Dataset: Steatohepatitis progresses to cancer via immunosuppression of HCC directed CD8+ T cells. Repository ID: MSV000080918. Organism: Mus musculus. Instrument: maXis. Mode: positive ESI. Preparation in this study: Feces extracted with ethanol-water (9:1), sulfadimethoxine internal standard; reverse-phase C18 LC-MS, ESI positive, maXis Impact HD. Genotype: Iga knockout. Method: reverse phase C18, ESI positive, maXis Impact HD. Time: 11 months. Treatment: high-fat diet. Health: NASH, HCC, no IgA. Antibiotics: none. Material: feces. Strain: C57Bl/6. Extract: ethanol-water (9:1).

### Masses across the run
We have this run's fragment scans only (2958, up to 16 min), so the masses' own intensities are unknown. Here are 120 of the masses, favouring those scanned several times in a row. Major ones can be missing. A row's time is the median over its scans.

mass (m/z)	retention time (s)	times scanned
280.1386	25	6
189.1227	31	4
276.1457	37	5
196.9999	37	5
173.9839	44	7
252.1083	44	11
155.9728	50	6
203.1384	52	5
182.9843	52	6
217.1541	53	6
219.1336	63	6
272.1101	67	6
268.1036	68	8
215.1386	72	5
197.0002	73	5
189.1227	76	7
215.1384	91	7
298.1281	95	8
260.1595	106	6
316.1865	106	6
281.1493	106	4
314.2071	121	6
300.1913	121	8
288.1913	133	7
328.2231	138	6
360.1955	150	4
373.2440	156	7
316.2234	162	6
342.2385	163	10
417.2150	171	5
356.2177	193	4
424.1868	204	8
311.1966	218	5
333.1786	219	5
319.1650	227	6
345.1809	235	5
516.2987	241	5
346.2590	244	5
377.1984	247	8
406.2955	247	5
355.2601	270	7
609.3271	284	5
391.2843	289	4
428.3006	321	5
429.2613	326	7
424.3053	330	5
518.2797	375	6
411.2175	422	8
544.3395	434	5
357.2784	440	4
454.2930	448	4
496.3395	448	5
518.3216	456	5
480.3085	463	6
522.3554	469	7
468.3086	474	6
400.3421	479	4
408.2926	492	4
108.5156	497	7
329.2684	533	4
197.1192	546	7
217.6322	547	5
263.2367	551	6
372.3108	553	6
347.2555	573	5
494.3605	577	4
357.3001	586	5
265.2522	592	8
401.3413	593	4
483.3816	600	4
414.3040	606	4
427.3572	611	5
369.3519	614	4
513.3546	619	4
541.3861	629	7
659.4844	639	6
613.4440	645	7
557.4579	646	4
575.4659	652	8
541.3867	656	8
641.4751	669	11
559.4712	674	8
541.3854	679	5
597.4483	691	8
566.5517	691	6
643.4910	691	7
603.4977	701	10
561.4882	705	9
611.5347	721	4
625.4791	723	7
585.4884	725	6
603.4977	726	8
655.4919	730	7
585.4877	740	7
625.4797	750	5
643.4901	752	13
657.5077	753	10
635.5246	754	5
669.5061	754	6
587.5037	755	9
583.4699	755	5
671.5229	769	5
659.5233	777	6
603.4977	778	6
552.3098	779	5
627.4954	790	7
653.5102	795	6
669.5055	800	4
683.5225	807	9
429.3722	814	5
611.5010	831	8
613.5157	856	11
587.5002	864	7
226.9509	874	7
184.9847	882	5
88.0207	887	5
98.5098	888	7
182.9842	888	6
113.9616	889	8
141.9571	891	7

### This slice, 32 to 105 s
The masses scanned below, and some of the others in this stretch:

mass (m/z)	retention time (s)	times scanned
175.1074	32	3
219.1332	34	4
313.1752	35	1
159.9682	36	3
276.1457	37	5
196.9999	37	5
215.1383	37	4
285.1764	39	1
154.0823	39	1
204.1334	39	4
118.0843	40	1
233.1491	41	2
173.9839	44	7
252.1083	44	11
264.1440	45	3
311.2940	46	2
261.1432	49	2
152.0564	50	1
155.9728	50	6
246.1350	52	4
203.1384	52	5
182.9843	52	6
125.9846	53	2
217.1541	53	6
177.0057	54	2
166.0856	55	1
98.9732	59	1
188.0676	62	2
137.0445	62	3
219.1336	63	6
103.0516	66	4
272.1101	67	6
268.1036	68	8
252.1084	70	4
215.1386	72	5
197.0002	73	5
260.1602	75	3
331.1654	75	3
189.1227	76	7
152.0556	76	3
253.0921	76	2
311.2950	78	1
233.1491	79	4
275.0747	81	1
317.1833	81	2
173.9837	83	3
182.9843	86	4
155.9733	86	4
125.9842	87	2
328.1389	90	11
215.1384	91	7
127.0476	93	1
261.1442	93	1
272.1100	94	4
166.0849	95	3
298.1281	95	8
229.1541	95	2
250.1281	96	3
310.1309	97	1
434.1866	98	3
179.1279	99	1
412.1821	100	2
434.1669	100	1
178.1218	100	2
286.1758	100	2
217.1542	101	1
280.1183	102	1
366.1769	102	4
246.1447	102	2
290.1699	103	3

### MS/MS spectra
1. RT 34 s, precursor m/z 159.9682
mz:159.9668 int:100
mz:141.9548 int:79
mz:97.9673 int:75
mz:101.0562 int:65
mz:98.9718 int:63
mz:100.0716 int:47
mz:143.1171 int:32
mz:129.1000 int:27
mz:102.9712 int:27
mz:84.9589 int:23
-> Unknown.

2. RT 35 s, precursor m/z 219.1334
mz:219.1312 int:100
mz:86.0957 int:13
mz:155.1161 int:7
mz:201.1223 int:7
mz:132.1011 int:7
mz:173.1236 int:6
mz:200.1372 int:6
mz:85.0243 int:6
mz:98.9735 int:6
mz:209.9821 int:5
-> Neutral losses: H2O to 201.1223, CH2O2 + H2O to 155.1161. Small ions: 86.0957 C5H12N+.

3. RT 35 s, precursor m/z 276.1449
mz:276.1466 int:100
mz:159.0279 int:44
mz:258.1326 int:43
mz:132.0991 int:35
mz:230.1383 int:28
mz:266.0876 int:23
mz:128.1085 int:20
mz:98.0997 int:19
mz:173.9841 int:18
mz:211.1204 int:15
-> Neutral losses: H2O to 258.1326, CH2O2 to 230.1383.

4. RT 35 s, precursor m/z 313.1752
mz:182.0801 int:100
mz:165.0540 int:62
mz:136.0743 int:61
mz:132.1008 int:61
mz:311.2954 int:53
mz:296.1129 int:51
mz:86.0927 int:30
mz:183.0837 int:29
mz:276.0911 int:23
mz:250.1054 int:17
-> Formula candidates: C15H25N2O5+ 0.11.

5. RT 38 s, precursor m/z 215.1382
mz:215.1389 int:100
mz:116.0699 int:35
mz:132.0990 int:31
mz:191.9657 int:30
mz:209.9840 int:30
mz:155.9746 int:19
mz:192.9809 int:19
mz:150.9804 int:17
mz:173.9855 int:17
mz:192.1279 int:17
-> Tentative composition C10H19N2O3+. Some main peaks are unassigned, so the spectrum may be mixed.

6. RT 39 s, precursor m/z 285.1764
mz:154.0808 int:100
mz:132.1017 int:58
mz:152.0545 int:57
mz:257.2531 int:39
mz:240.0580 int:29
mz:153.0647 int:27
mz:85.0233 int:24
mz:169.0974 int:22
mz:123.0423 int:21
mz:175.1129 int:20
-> Tentative composition C12H26N2NaO4+. A better scan would help confirm this. Some main peaks are unassigned, so the spectrum may be mixed.

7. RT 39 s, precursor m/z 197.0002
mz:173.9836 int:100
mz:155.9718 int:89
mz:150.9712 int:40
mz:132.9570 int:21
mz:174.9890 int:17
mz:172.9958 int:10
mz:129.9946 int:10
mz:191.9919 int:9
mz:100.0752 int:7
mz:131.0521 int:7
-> Likely inorganic or metal-containing ion.

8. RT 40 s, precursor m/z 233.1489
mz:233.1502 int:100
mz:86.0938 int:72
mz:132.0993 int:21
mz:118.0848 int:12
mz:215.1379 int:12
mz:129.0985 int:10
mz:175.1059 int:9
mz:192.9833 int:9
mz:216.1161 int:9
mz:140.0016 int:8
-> Tentative composition C10H21N2O4+.

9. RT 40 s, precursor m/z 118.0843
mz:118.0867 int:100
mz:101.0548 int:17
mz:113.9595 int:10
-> Tentative composition C5H12NO2+.

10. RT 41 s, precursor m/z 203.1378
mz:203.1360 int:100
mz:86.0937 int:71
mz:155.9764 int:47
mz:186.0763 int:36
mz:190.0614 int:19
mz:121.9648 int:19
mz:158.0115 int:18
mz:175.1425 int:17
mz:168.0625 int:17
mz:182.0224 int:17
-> Neutral losses: CO to 175.1425.

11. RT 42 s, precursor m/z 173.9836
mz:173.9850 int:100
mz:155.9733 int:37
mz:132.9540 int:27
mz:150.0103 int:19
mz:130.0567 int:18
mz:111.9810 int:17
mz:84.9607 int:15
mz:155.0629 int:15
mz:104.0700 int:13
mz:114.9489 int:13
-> Neutral losses: H2O to 155.9733.

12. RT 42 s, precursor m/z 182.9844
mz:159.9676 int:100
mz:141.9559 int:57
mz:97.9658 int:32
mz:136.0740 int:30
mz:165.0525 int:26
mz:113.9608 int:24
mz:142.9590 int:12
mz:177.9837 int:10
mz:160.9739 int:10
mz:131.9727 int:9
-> Likely inorganic or metal-containing ion.

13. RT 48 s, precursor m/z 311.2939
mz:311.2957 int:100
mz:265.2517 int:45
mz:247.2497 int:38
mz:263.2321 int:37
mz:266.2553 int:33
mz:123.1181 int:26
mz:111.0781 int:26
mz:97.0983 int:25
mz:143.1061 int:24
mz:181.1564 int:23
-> Neutral losses: C2H6O to 265.2517.

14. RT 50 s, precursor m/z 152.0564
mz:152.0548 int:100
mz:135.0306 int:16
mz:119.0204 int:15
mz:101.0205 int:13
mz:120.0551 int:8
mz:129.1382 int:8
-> Tentative composition C5H6N5O+.

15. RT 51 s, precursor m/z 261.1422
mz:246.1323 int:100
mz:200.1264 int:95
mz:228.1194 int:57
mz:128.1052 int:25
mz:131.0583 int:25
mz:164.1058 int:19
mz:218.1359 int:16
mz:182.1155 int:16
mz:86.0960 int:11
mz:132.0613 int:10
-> Neutral losses: HNCO to 218.1359. Small ions: 86.0960 C5H12N+.

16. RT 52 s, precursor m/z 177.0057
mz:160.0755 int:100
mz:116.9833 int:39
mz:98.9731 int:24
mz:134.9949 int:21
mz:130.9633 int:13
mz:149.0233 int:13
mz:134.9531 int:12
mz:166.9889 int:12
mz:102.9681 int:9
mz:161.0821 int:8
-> Neutral losses: C2H2O to 134.9949, C2H6O to 130.9633, C2H4O2 to 116.9833.

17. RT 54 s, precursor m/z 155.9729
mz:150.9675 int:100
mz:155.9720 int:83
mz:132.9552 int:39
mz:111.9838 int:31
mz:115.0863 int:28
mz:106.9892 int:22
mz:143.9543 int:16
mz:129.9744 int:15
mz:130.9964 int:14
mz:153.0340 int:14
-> Likely inorganic or metal-containing ion.

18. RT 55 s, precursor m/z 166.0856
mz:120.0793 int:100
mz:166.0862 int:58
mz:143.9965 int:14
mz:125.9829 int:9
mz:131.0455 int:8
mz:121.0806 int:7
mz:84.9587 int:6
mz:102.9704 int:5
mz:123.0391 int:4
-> Tentative composition C9H12NO2+. A better scan would help confirm this.

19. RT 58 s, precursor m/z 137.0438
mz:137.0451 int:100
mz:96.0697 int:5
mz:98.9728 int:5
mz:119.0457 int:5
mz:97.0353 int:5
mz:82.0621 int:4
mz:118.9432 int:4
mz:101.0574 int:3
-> Tentative composition C4H9O5+. A better scan would help confirm this.

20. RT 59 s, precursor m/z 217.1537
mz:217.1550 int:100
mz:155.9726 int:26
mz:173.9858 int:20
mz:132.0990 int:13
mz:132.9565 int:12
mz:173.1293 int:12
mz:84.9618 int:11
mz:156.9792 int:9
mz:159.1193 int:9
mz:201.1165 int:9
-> Tentative composition C10H21N2O3+. A better scan would help confirm this.

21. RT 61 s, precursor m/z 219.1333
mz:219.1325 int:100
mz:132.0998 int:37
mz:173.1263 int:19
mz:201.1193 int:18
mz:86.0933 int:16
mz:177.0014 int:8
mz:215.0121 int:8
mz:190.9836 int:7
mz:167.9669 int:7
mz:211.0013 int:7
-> Ion formula C9H19N2O4+; adduct and structure open. A better scan would help confirm this.

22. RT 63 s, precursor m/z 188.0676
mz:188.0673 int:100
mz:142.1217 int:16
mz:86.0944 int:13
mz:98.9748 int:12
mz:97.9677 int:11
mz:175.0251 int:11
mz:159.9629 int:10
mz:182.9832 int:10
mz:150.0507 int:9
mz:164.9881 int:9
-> Tentative composition C6H10N3O4+. A better scan would help confirm this.

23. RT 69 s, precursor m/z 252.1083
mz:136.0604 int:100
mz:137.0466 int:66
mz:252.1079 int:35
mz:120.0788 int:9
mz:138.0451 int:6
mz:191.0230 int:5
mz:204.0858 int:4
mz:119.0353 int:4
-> C10H14N5O3+; most likely C10H13N5O3 as [M+H]+. No structure assigned. A better scan would help confirm this.
Annotated peaks: 252.1079 C10H14N5O3+ precursor; 137.0466 C7H7NO2+•; 136.0604 C5H6N5+; 119.0353 C5H3N4+
Ranked candidates for C10H13N5O3 [M+H]+: Deoxyadenosine, Nc1ncnc2c1ncn2C1CC(O)C(CO)O1 0.10; cordycepin, Nc1ncnc2c1ncn2C1OC(CO)CC1O 0.08; Oxetanocin A, Nc1ncnc2c1ncn2C1OC(CO)C1CO 0.07; Nc1ncnc2c1ncn2C1OCC(CO)C1O 0.03; not listed 0.72

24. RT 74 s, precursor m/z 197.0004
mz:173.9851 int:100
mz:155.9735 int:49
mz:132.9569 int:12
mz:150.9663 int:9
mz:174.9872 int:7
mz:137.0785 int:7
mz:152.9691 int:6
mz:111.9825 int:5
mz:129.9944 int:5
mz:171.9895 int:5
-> Likely inorganic or metal-containing ion.

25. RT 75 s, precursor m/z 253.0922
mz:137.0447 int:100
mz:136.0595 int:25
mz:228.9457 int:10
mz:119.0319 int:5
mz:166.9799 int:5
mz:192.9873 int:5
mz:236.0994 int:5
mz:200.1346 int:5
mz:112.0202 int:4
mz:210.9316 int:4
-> C10H13N4O4+; most likely C10H12N4O4 as [M+H]+. No structure assigned.
Annotated peaks: 137.0447 C5H5N4O+; 136.0595 C4H10NO4+
Ranked candidates for C10H12N4O4 [M+H]+: Deoxyinosine, O=c1[nH]cnc2c1ncn2C1CC(O)C(CO)O1 0.10; O=c1[nH]cnc2c1ncn2C1OC(CO)CC1O 0.04; not listed 0.86

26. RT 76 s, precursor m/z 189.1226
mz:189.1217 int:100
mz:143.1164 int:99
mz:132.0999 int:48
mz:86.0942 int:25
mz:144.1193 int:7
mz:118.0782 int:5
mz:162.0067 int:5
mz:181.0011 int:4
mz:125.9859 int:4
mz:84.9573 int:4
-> Likely Gly-Leu, CC(C)CC(NC(=O)CN)C(=O)O or a close isomer (C8H16N2O3, [M+H]+). Class: Carboxylic acids and derivatives. A better scan would help confirm this.
Annotated peaks: 189.1217 C8H17N2O3+ precursor; 143.1164 C7H15N2O+ (CH2O2 lost)

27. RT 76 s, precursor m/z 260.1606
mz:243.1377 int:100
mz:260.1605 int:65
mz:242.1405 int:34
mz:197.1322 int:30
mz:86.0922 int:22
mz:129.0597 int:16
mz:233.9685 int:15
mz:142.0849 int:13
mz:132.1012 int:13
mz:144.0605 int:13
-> Ion formula C11H22N3O4+; adduct and structure open. A better scan would help confirm this. Some main peaks are unassigned, so the spectrum may be mixed.

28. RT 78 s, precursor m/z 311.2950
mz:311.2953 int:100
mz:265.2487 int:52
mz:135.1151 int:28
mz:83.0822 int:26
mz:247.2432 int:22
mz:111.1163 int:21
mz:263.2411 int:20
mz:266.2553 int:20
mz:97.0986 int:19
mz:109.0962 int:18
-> Small ions: 111.1163 C8H15+.

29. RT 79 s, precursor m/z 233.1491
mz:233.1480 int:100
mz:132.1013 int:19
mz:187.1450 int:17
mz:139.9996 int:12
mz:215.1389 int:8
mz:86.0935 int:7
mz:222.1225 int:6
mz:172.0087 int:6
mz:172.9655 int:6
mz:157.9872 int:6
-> Ion formula C10H21N2O4+; adduct and structure open.

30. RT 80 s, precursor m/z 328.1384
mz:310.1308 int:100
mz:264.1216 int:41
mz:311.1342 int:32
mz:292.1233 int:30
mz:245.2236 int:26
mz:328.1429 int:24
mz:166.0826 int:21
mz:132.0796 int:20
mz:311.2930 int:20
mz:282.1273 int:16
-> Ion formula C15H22NO7+; adduct and structure open.

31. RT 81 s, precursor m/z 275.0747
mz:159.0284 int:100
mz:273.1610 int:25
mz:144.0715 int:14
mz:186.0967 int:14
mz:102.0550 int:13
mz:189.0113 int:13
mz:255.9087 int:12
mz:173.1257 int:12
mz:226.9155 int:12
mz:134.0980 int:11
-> Appears at about the same time as scan 25, and the two masses fit one molecule, C10H12N4O4, as [M+H]+ there and [M+Na]+ here. [M+Na]+ of C10H12N4O4; best candidate, uncertain: Deoxyinosine, O=c1[nH]cnc2c1ncn2C1CC(O)C(CO)O1.

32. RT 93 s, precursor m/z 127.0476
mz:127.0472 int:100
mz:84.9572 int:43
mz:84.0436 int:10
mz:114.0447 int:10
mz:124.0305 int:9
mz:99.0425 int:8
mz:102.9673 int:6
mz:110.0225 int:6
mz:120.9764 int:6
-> Small ions: 110.0225 C5H4NO2+, 84.0436 C4H6NO+.

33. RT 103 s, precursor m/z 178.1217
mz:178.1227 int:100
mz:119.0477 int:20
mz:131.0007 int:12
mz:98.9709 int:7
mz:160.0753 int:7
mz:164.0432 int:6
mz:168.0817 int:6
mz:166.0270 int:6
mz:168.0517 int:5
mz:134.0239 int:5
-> Ion formula C11H16NO+; adduct and structure open. A better scan would help confirm this.

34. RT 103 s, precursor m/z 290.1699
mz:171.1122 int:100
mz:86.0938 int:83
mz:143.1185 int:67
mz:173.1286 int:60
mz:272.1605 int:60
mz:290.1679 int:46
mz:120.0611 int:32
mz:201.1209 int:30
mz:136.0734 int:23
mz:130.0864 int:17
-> Ion formula C12H24N3O5+; adduct and structure open. A better scan would help confirm this.

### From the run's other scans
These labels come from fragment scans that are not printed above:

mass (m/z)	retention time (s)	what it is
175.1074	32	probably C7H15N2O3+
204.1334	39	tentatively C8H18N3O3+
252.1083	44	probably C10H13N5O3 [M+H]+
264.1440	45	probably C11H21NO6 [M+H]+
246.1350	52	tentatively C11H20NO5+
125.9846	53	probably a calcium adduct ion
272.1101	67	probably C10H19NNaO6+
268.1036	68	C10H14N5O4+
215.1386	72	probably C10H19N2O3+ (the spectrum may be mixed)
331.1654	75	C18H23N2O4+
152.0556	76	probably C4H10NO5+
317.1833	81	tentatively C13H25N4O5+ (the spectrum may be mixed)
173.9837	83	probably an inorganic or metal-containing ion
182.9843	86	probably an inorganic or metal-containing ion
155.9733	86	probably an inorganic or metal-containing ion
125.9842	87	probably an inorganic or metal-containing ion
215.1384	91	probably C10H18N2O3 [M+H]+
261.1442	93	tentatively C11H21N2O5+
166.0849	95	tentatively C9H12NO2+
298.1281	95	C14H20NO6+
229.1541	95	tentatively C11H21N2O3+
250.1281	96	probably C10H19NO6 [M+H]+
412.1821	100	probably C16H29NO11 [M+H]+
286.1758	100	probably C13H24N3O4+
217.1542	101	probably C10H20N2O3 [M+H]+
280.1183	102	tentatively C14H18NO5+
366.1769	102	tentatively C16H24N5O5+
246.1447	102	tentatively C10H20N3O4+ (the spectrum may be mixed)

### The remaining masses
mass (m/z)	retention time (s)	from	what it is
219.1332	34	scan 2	unlabelled
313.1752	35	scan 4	unlabelled
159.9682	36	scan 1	unlabelled
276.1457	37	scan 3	unlabelled
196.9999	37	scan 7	probably an inorganic or metal-containing ion
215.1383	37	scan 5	tentatively C10H19N2O3+ (the spectrum may be mixed)
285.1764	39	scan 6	tentatively C12H26N2NaO4+ (the spectrum may be mixed)
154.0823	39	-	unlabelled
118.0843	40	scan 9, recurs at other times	tentatively C5H12NO2+ (perhaps background, or a peak's tail)
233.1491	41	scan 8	tentatively C10H21N2O4+
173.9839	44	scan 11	unlabelled
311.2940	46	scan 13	unlabelled
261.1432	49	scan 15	unlabelled
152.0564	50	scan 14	tentatively C5H6N5O+
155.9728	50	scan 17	probably an inorganic or metal-containing ion
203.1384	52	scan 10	unlabelled
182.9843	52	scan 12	probably an inorganic or metal-containing ion
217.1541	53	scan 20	tentatively C10H21N2O3+
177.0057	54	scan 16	unlabelled
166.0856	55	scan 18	tentatively C9H12NO2+
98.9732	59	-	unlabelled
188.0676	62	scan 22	tentatively C6H10N3O4+
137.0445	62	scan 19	tentatively C4H9O5+
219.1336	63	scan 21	probably C9H19N2O4+
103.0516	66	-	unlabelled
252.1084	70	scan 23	probably C10H13N5O3 [M+H]+
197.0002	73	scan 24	probably an inorganic or metal-containing ion
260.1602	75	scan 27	probably C11H22N3O4+ (the spectrum may be mixed)
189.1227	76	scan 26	likely Gly-Leu or an isomer, C8H16N2O3 [M+H]+
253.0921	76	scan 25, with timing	probably [M+H]+ of the molecule that gives 275.0747 (tentatively Deoxyinosine)
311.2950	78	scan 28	unlabelled
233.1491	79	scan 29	probably C10H21N2O4+
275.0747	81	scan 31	tentatively Deoxyinosine, C10H12N4O4 [M+Na]+
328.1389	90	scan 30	probably C15H22NO7+
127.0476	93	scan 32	unlabelled
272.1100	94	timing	probably [M+Na]+ of the molecule that gives 250.1281 (C10H19NO6)
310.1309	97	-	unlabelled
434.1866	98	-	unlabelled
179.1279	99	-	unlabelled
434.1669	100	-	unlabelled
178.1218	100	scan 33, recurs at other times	probably C11H16NO+ (perhaps background, or a peak's tail)
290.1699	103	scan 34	probably C12H24N3O5+

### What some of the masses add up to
- At 81 s, 2 masses probably come from one molecule, tentatively Deoxyinosine (C10H12N4O4): 275.0747 [M+Na]+ and 253.0921 [M+H]+.
- At 96 s, 2 masses probably come from one molecule, C10H19NO6: 250.1281 [M+H]+ and 272.1100 [M+Na]+.